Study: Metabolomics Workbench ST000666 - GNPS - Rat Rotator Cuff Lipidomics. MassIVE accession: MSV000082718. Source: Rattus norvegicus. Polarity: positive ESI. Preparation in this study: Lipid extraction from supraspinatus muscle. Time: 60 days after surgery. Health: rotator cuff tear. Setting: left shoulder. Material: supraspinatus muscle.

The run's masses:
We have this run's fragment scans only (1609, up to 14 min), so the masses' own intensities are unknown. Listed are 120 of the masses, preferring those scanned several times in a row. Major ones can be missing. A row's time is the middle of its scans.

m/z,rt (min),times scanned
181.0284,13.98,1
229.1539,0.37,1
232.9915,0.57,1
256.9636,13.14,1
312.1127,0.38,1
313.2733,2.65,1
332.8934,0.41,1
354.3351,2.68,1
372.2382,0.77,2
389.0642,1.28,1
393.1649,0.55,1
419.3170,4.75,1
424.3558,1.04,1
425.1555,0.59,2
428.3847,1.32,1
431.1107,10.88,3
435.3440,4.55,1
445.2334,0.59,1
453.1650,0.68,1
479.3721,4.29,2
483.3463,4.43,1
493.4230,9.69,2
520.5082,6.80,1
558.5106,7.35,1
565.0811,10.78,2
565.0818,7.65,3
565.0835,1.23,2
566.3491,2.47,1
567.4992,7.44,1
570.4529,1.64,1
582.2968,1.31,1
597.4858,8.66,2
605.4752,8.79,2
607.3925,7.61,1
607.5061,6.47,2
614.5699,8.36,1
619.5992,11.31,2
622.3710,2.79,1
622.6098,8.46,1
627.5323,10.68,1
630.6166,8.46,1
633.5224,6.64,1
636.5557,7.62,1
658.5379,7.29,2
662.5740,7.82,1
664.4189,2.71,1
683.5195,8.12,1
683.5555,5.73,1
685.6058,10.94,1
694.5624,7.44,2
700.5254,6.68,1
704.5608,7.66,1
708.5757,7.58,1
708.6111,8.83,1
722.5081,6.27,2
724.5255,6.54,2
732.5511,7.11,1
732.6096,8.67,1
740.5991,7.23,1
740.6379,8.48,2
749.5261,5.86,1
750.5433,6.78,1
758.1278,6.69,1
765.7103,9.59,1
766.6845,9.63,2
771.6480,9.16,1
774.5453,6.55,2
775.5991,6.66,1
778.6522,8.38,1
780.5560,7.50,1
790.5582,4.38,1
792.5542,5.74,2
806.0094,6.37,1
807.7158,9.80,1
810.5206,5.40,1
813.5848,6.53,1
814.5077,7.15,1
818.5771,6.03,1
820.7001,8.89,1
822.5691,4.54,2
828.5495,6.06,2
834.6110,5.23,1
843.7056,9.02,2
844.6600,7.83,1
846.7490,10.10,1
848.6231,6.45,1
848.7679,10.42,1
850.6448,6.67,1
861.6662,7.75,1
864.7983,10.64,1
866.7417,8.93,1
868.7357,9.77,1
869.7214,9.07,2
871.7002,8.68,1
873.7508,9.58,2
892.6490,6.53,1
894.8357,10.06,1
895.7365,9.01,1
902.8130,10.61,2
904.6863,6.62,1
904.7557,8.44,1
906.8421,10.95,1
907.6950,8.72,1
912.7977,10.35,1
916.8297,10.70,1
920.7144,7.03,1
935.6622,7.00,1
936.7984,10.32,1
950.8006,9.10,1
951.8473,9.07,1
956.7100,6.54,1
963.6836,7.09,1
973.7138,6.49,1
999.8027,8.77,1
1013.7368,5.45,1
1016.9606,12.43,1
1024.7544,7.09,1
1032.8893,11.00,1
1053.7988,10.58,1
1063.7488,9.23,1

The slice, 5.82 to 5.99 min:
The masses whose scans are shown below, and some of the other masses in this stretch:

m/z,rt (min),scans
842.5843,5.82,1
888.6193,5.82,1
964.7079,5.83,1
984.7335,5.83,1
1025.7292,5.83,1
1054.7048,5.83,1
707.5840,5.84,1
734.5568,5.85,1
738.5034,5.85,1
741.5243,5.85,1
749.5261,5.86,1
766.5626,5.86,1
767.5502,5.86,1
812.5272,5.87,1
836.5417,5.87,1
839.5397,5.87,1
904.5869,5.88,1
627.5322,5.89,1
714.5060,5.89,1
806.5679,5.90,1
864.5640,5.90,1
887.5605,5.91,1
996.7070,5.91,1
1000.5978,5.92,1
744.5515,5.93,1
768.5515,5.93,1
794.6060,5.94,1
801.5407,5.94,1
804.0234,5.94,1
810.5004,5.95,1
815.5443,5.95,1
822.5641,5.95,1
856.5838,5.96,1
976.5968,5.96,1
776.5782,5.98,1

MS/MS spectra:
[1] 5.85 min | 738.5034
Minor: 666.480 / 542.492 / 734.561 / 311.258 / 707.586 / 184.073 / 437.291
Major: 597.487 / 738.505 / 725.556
Lipid: PE 36:5 (C41H72NO8P, [M+H]+).
Assigned peaks: 738.505 C41H73NO8P+ (precursor) | 597.487 C39H65O4+ | 542.492 C36H64NO2+ | 311.258 C19H35O3+

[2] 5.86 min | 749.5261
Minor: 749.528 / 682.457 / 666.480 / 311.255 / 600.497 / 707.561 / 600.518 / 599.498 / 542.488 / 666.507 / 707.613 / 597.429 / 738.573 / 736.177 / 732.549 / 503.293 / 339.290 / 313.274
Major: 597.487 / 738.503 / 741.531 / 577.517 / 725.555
Tentative composition C40H78O10P+.

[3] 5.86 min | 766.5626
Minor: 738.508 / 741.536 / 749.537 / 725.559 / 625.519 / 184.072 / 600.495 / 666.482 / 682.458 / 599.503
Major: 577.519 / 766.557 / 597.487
C40H81NO10P+; most likely C40H77O10P as [M+NH4]+. No structure assigned. Estimated probability 0.81. Likely class: Glycerophospholipids.
Assigned peaks: 766.557 C40H81NO10P+ (precursor) | 749.537 C40H78O10P+ (NH3 lost) | 625.519 C34H74O7P+ | 577.519 C37H69O4+

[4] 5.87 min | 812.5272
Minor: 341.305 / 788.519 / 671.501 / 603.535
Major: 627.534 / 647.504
Tentative composition C47H75NO8P+. Estimated probability 0.86.
Assigned peaks: 627.534 C41H71O4+ | 341.305 C21H41O3+

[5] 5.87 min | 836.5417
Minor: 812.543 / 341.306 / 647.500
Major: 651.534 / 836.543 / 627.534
Level 3: PS 40:6 | C46H78NO10P | [M+H]+.
Assigned peaks: 836.543 C46H79NO10P+ (precursor) | 627.534 C41H71O4+ | 341.306 C21H41O3+

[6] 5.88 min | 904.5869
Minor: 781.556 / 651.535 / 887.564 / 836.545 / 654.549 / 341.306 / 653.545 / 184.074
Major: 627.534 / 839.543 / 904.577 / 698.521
Tentative composition C47H87NO13P+. Estimated probability 0.71.
Assigned peaks: 887.564 C47H84O13P+ (NH3 lost) | 839.543 C46H80O11P+ | 836.545 C46H79NO10P+ | 781.556 C41H82O11P+ | 698.521 C39H72NO9+ | 654.549 C42H72NO4+ | 651.535 C36H76O7P+ | 627.534 C41H71O4+ | 341.306 C21H41O3+

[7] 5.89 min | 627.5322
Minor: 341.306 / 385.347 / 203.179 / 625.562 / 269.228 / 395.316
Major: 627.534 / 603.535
Tentative composition C41H71O4+.

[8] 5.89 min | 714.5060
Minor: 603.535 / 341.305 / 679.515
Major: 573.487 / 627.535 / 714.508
Level 3: PE 34:3 | C39H72NO8P | [M+H]+.
Assigned peaks: 714.508 C39H73NO8P+ (precursor) | 573.487 C37H65O4+ | 341.305 C21H41O3+

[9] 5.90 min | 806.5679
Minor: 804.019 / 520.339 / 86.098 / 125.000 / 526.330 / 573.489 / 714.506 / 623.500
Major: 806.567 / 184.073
Level 3: PC 38:6 | C46H80NO8P | [M+H]+. Only the total of carbons and double bonds is known.
Assigned peaks: 806.567 C46H81NO8P+ (precursor) | 520.339 C26H51NO7P+ | 184.073 C5H15NO4P+

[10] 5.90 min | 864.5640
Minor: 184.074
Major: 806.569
A weak lead: PI 36:2, C45H83O13P, [M+H]+. What was isolated is the M+1 isotope of that ion. Estimated probability 0.51.

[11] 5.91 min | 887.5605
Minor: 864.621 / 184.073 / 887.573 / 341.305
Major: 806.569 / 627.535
The ion is C47H84O13P+. A better scan would help confirm this.

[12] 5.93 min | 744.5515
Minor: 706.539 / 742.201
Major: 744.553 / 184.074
C41H79NO8P+; most likely C41H78NO8P as [M+H]+. No structure assigned. Estimated probability 0.81.
Assigned peaks: 744.553 C41H79NO8P+ (precursor) | 706.539 C38H77NO8P+ (C3H2 lost) | 184.074 C5H15NO4P+

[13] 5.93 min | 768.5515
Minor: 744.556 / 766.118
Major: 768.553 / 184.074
Tentative composition C43H79NO8P+.
Assigned peaks: 768.553 C43H79NO8P+ (precursor) | 184.074 C5H15NO4P+

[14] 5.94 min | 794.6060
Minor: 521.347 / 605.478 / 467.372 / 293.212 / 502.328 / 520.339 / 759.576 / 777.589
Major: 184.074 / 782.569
Level 3: PC O-38:5 | C46H84NO7P | [M+H]+. Sum composition; the individual chains are not resolved.
Assigned peaks: 184.074 C5H15NO4P+

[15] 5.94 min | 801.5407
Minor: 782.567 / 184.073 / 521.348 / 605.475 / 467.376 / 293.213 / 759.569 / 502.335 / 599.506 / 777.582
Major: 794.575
Tentative composition C47H78O8P+. This ion alone may not settle the call. Some main peaks are unassigned, so the spectrum may be mixed.

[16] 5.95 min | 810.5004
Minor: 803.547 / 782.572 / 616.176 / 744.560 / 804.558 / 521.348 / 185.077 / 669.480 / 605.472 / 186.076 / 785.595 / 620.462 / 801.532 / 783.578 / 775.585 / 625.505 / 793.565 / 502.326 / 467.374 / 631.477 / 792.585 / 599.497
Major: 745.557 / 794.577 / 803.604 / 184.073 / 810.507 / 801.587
Tentative composition C45H74NNaO8P+. This ion alone may not settle the call.

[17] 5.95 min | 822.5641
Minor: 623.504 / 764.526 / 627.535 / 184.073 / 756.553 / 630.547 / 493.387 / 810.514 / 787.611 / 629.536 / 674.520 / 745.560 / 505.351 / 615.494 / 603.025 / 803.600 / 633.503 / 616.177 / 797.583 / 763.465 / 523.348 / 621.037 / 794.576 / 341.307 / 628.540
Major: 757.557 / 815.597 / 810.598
Tentative composition C46H81NO9P+.

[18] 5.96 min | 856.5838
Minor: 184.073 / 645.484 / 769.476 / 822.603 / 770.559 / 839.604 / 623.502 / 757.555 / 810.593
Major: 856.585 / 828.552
C50H83NO8P+; most likely C50H82NO8P as [M+H]+. No structure assigned. A better scan would help confirm this. Estimated probability 0.75.
Assigned peaks: 856.585 C50H83NO8P+ (precursor) | 828.552 C48H79NO8P+ (C2H4 lost) | 769.476 C45H70O8P+ (C5H13N lost) | 184.073 C5H15NO4P+

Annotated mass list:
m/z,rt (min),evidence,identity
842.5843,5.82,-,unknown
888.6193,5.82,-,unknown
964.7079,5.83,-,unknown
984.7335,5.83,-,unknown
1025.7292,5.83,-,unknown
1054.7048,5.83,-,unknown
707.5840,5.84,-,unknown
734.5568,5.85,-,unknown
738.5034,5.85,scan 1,"PE 36:5, C41H72NO8P [M+H]+"
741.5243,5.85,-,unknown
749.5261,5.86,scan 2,tentatively C40H78O10P+
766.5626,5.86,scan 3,probably C40H77O10P [M+NH4]+
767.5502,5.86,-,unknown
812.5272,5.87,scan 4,tentatively C47H75NO8P+
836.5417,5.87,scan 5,"PS 40:6, C46H78NO10P [M+H]+"
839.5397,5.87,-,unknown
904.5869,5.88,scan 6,tentatively C47H87NO13P+
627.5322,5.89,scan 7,tentatively C41H71O4+
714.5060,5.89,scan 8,"PE 34:3, C39H72NO8P [M+H]+"
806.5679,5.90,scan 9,"PC 38:6, C46H80NO8P [M+H]+"
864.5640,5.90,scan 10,perhaps an isotope peak of C45H84O13P+
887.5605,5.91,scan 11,probably C47H84O13P+
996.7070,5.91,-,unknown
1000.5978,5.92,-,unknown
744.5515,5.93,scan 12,probably C41H78NO8P [M+H]+
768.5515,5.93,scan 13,tentatively C43H79NO8P+
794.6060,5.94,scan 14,"PC O-38:5, C46H84NO7P [M+H]+"
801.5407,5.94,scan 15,tentatively C47H78O8P+ (the spectrum may be mixed)
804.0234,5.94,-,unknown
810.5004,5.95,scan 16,tentatively C45H74NNaO8P+
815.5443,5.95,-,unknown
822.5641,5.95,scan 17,tentatively C46H81NO9P+
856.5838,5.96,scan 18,probably C50H82NO8P [M+H]+
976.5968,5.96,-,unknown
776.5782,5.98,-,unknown